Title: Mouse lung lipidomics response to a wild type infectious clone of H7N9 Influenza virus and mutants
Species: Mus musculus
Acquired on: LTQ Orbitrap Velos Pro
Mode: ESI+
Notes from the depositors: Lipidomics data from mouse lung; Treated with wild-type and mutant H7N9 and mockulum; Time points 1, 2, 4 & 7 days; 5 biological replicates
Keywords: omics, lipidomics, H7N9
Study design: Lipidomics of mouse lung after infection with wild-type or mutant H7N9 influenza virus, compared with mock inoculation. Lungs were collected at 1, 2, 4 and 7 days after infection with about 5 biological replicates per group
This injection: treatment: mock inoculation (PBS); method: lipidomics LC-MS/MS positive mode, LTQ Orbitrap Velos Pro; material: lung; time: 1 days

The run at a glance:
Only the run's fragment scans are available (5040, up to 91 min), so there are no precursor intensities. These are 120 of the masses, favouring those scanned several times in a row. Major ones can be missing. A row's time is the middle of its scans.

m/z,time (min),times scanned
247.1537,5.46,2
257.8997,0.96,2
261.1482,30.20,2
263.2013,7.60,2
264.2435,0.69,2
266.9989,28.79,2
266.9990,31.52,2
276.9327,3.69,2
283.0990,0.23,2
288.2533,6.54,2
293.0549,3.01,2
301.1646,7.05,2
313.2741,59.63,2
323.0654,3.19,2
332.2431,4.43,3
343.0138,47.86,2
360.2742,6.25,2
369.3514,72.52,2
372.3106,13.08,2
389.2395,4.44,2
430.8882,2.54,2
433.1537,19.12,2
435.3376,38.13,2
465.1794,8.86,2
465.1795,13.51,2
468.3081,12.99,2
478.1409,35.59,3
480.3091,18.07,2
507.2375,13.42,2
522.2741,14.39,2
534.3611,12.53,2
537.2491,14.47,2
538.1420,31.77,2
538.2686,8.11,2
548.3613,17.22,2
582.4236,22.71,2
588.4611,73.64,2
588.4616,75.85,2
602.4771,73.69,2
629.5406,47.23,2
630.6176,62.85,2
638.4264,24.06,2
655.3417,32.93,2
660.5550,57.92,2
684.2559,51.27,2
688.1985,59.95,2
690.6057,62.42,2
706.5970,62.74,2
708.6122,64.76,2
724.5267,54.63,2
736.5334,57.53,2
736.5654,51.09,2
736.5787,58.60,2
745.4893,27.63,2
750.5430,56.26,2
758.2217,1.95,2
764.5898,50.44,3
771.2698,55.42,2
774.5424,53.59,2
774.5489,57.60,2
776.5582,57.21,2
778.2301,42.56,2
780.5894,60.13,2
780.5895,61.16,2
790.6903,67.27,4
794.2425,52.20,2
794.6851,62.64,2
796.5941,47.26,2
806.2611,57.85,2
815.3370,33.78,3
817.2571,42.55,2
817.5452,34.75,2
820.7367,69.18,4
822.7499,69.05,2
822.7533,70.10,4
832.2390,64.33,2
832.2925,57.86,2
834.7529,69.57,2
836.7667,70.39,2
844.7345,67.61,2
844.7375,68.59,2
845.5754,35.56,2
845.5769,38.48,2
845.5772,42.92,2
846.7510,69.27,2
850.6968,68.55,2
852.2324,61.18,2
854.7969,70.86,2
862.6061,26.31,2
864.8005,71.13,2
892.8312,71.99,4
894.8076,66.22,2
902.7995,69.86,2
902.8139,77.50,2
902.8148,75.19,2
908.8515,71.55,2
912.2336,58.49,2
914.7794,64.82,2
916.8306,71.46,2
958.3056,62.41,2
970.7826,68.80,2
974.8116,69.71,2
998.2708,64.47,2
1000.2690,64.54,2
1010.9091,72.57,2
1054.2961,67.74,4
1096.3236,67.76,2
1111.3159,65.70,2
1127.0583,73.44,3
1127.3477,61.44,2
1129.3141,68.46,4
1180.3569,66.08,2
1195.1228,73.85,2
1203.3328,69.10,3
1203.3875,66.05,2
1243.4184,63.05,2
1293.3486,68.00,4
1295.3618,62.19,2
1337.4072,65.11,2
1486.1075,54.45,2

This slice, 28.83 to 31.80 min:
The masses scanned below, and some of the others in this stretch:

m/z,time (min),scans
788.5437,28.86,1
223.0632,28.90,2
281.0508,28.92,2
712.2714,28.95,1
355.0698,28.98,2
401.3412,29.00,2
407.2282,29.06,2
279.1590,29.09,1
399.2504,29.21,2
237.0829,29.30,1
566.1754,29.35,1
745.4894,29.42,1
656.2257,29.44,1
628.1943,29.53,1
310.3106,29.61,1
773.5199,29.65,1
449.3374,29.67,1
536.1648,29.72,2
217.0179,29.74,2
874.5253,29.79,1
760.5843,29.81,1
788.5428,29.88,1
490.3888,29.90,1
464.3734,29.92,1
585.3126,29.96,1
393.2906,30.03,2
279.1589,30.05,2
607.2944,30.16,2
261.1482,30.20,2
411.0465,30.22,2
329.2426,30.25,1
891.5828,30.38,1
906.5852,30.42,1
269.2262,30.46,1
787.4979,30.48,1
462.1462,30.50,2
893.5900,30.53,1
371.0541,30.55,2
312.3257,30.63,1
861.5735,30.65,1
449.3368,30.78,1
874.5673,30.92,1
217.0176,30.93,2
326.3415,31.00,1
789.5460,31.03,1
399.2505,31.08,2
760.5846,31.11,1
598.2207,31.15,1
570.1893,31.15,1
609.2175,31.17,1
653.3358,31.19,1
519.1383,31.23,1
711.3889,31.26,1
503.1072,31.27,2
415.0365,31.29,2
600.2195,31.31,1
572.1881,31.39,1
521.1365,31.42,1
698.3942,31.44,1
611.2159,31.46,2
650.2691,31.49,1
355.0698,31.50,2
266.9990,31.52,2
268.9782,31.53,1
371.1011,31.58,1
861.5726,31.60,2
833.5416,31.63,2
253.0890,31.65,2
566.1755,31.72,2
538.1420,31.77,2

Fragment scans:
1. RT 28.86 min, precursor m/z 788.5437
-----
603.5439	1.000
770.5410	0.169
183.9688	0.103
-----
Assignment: A weak lead: PS 36:2, C42H78NO10P, [M+H]+. A better scan would help confirm this.

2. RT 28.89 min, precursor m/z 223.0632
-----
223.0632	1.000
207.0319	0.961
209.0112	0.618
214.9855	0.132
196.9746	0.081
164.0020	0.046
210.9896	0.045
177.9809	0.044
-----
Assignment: Reads as siloxane background ion.

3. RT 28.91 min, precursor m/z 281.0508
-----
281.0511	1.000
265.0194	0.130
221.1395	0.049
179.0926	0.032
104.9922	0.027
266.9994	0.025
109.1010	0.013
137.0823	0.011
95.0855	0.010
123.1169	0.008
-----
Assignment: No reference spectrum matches. No confident formula.

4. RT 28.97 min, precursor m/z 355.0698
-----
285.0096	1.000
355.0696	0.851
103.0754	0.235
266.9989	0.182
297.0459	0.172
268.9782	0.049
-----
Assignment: Reads as siloxane background ion.

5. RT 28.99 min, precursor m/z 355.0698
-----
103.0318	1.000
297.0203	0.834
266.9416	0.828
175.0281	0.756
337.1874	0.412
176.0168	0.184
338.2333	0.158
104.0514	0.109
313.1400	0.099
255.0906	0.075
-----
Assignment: Reads as siloxane background ion. A better scan would help confirm this.

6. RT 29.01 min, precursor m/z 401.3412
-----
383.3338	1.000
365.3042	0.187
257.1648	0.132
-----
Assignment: The ion is C27H45O2+. A better scan would help confirm this.

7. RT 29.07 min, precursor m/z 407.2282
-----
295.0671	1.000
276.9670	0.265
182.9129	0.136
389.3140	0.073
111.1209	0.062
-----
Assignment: The ion is C20H39O4S2+. A better scan would help confirm this. Some main peaks are unassigned, so the spectrum may be mixed.

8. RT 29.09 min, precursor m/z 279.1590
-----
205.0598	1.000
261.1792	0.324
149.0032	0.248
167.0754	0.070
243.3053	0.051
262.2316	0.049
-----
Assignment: Tentative composition C16H23O4+. A better scan would help confirm this. Some main peaks are unassigned, so the spectrum may be mixed.

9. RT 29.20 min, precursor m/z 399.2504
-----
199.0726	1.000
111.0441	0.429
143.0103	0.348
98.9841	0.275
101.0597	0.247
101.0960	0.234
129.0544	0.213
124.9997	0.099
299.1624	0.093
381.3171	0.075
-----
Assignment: Likely Tri(butoxyethyl)phosphate, CCCCOCCOP(=O)(OCCOCCCC)OCCOCCCC or a close isomer (C18H39O7P, [M+H]+).
Possible structures for C18H39O7P [M+H]+ (probability):
  0.43 Tri(butoxyethyl)phosphate, CCCCOCCOP(=O)(OCCOCCCC)OCCOCCCC
  0.57 other
Fragment ions:
  98.9841 = H4O4P+
  101.0597 = C5H9O2+
  101.0960 = C6H13O+
  111.0441 = C6H7O2+
  124.9997 = C2H6O4P+
  129.0544 = C6H9O3+
  143.0103 = C2H8O5P+
  199.0726 = C6H16O5P+
  299.1624 = C12H28O6P+

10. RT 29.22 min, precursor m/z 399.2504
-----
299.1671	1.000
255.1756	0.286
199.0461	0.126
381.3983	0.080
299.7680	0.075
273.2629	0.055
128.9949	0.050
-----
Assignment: The ion is C18H40O7P+. A better scan would help confirm this. Some main peaks are unassigned, so the spectrum may be mixed.

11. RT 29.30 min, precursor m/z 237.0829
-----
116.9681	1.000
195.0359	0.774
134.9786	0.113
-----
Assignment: Reads as inorganic or metal-containing ion.

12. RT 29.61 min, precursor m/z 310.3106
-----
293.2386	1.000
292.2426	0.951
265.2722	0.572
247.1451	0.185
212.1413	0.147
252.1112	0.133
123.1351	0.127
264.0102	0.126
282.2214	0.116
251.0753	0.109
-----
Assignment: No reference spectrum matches. No confident formula.

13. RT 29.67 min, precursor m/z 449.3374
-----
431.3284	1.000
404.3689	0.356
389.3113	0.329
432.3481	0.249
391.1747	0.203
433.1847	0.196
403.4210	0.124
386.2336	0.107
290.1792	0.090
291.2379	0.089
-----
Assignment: Tentative composition C26H45N2O4+. Some main peaks are unassigned, so the spectrum may be mixed.

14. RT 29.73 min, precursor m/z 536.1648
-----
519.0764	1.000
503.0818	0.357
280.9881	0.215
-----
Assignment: Reads as siloxane background ion. A better scan would help confirm this.

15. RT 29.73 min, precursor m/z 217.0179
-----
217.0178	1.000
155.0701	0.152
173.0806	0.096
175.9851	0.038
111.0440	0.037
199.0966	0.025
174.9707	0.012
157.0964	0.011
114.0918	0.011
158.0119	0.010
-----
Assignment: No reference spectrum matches. No confident formula. By mass alone: 111.0440 C6H7O2+.

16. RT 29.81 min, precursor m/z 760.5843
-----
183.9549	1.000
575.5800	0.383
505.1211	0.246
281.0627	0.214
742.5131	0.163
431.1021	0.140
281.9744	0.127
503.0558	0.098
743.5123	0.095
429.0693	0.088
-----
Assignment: Tentative composition C42H83NO8P+. A better scan would help confirm this.

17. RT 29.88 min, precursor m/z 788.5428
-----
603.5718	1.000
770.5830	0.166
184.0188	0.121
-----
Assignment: Tentative composition C42H79NO10P+.
Fragment ions:
  603.5718 = C40H75O3+

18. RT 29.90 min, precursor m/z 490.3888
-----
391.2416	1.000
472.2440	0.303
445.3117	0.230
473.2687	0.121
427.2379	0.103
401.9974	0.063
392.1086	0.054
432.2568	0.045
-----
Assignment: Tentative composition C30H52NO4+. Some main peaks are unassigned, so the spectrum may be mixed.

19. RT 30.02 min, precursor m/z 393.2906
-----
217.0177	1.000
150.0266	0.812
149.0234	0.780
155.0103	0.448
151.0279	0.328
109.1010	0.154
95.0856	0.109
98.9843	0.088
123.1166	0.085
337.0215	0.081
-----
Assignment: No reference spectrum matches. No confident formula. By mass alone: 123.1166 C9H15+, 109.1010 C8H13+, 95.0856 C7H11+.

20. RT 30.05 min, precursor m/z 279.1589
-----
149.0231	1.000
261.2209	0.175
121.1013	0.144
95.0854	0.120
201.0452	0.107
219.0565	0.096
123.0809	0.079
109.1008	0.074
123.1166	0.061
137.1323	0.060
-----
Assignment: C16H23O4+; most likely C16H22O4 as [M+H]+. No structure assigned.
Fragment ions:
  95.0854 = C7H11+
  109.1008 = C8H13+
  121.1013 = C9H13+
  123.0809 = C8H11O+
  123.1166 = C9H15+
  137.1323 = C10H17+
  149.0231 = C8H5O3+

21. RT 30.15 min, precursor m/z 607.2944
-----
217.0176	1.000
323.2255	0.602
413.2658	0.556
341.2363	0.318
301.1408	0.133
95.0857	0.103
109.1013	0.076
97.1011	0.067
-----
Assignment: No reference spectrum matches. Formula candidates: C32H49O7P2+ 0.11. By mass alone: 109.1013 C8H13+, 97.1011 C7H13+, 95.0857 C7H11+.

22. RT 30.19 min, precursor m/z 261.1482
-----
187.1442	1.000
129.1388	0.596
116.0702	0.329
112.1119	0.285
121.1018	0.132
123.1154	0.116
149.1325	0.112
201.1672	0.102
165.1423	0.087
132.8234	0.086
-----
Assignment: Tentative composition C16H21O3+. This ion alone may not settle the call.

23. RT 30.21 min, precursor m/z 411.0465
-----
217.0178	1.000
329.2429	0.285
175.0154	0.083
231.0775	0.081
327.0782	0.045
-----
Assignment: Reads as inorganic or metal-containing ion. A better scan would help confirm this.

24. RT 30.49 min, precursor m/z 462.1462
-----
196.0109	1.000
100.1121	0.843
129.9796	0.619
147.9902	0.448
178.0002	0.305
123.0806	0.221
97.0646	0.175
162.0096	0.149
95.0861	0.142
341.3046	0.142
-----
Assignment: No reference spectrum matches. No confident formula. By mass alone: 123.0806 C8H11O+, 100.1121 C6H14N+, 97.0646 C6H9O+, 95.0861 C7H11+.

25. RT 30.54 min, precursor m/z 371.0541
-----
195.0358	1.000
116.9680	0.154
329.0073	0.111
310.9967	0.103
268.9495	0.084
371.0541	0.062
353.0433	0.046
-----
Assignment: Reads as metal adduct ion.

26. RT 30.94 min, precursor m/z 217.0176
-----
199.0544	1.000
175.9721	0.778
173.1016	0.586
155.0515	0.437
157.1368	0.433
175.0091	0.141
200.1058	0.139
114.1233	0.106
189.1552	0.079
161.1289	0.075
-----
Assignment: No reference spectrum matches. No confident formula.

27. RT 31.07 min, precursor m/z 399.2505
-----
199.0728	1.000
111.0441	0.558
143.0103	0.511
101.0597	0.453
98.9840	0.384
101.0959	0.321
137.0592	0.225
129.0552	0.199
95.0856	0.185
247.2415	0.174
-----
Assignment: Tentatively Tri(butoxyethyl)phosphate, CCCCOCCOP(=O)(OCCOCCCC)OCCOCCCC (C18H39O7P, [M+H]+). Likely class: Organic phosphoric acids and derivatives.
Possible structures for C18H39O7P [M+H]+ (probability):
  0.58 Tri(butoxyethyl)phosphate, CCCCOCCOP(=O)(OCCOCCCC)OCCOCCCC
  0.04 tris[1-(2-methylpropoxy)ethyl] phosphate, CC(C)COC(C)OP(=O)(OC(C)OCC(C)C)OC(C)OCC(C)C
  0.38 other
Fragment ions:
  95.0856 = C7H11+
  98.9840 = H4O4P+
  101.0597 = C5H9O2+
  101.0959 = C6H13O+
  111.0441 = C6H7O2+
  129.0552 = C6H9O3+
  137.0592 = C8H9O2+
  143.0103 = C2H8O5P+
  199.0728 = C6H16O5P+

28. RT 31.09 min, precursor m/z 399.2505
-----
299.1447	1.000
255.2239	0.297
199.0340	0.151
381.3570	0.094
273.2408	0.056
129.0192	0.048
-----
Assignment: Tentative composition C18H40O7P+. A better scan would help confirm this. Some main peaks are unassigned, so the spectrum may be mixed.

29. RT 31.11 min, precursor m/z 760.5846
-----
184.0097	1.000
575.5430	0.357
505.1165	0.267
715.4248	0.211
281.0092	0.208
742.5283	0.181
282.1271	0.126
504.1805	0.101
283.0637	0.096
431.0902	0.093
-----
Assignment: The ion is C42H83NO8P+.

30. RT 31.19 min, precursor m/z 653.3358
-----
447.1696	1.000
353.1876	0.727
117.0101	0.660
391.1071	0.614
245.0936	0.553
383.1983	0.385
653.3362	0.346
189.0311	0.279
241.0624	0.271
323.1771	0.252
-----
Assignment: Tentative composition C34H55O8P2+.
Fragment ions:
  189.0311 = C7H10O4P+
  241.0624 = C11H14O4P+
  245.0936 = C11H18O4P+
  323.1771 = C18H28O3P+
  353.1876 = C19H30O4P+
  383.1983 = C20H32O5P+
  391.1071 = C16H25O7P2+
  447.1696 = C20H33O7P2+
  653.3362 = C34H55O8P2+ (precursor)

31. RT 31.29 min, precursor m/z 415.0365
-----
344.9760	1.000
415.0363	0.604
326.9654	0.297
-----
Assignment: Reads as inorganic or metal-containing ion.

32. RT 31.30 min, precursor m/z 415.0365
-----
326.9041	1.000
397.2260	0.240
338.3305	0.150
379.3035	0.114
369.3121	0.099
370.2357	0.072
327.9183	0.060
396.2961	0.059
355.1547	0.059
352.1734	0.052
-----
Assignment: Reads as inorganic or metal-containing ion. A better scan would help confirm this.

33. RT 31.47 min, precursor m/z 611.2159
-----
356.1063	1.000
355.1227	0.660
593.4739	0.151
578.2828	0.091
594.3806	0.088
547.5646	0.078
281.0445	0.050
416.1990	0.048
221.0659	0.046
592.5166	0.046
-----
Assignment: Reads as siloxane background ion. A better scan would help confirm this.

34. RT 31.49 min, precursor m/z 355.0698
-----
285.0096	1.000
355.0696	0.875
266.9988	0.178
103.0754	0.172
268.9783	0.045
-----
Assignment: Reads as siloxane background ion.

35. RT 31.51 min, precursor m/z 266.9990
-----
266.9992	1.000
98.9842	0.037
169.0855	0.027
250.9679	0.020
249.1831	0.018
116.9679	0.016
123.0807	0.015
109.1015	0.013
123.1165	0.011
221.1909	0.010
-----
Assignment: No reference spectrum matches. No confident formula.

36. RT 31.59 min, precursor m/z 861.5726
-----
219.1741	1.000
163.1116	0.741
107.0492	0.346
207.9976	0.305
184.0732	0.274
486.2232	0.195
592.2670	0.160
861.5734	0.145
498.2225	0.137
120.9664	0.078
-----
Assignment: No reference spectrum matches. No confident formula. By mass alone: 163.1116 C11H15O+, 107.0492 C7H7O+.

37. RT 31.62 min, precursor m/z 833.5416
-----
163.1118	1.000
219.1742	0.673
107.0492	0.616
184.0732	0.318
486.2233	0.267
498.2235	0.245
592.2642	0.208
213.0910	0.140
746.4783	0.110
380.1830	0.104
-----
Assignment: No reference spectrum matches. No confident formula. By mass alone: 163.1118 C11H15O+, 107.0492 C7H7O+.

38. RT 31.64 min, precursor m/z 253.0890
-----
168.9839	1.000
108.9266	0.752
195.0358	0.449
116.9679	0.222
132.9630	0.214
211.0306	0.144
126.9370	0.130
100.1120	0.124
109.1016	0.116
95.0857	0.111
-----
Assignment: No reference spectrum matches. No confident formula. By mass alone: 109.1016 C8H13+, 95.0857 C7H11+.

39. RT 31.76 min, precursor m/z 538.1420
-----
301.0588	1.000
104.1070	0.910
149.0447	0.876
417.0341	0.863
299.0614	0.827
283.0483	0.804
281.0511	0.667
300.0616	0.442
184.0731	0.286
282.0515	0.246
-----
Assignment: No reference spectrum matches. No confident formula. By mass alone: 149.0447 C5H9O5+, 104.1070 C5H14NO+. Often a marker: 104.1070 (choline); isomers are possible.

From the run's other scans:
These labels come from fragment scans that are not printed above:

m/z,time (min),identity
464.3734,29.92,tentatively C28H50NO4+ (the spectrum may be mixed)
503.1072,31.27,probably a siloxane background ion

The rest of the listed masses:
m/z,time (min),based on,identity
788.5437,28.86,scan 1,"tentatively PS 36:2, C42H78NO10P [M+H]+"
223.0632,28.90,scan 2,probably a siloxane background ion
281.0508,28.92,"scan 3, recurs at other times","unknown (perhaps background, or a peak's tail)"
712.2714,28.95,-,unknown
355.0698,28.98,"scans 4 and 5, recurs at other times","probably a siloxane background ion (perhaps background, or a peak's tail)"
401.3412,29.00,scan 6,probably C27H45O2+
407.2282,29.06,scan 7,probably C20H39O4S2+ (the spectrum may be mixed)
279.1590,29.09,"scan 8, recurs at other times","tentatively C16H23O4+ (the spectrum may be mixed) (perhaps background, or a peak's tail)"
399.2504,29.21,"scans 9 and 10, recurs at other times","likely Tri(butoxyethyl)phosphate or an isomer, C18H39O7P [M+H]+, usually a lab contaminant (perhaps background, or a peak's tail)"
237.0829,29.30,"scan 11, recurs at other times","probably an inorganic or metal-containing ion (perhaps background, or a peak's tail)"
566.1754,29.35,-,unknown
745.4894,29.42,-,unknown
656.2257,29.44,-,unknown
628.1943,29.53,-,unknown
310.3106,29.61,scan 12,unknown
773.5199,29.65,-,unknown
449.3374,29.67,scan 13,tentatively C26H45N2O4+ (the spectrum may be mixed)
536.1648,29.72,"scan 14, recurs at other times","probably a siloxane background ion (perhaps background, or a peak's tail)"
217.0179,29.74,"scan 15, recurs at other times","unknown (perhaps background, or a peak's tail)"
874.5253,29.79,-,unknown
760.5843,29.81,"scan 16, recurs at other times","tentatively C42H83NO8P+ (perhaps background, or a peak's tail)"
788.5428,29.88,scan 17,tentatively C42H79NO10P+
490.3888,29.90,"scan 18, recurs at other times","tentatively C30H52NO4+ (the spectrum may be mixed) (perhaps background, or a peak's tail)"
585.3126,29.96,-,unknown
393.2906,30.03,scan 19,unknown
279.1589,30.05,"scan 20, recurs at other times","probably C16H22O4 [M+H]+ (perhaps background, or a peak's tail)"
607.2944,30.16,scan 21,unknown
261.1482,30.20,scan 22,tentatively C16H21O3+
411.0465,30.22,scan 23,probably an inorganic or metal-containing ion
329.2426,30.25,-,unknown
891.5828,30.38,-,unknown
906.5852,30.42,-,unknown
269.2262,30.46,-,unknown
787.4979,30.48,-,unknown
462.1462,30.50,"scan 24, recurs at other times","unknown (perhaps background, or a peak's tail)"
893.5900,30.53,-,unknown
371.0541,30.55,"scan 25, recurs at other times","probably a metal adduct ion (perhaps background, or a peak's tail)"
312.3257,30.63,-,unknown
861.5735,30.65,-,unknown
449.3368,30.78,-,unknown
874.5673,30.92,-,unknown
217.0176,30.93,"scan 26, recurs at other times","unknown (perhaps background, or a peak's tail)"
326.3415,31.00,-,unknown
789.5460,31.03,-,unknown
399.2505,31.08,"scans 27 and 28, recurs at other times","tentatively Tri(butoxyethyl)phosphate, C18H39O7P [M+H]+, usually a lab contaminant (perhaps background, or a peak's tail)"
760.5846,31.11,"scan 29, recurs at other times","probably C42H83NO8P+ (perhaps background, or a peak's tail)"
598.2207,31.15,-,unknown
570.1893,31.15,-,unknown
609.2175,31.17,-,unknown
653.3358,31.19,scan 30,tentatively C34H55O8P2+
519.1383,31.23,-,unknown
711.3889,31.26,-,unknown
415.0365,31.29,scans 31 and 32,probably an inorganic or metal-containing ion
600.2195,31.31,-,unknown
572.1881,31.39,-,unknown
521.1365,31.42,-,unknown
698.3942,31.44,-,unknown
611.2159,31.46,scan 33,probably a siloxane background ion
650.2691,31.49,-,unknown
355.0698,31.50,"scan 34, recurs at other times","probably a siloxane background ion (perhaps background, or a peak's tail)"
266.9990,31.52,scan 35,unknown
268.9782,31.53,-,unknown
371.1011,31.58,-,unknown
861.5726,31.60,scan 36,unknown
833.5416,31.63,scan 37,unknown
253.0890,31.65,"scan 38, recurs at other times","unknown (perhaps background, or a peak's tail)"
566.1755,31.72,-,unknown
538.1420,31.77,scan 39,unknown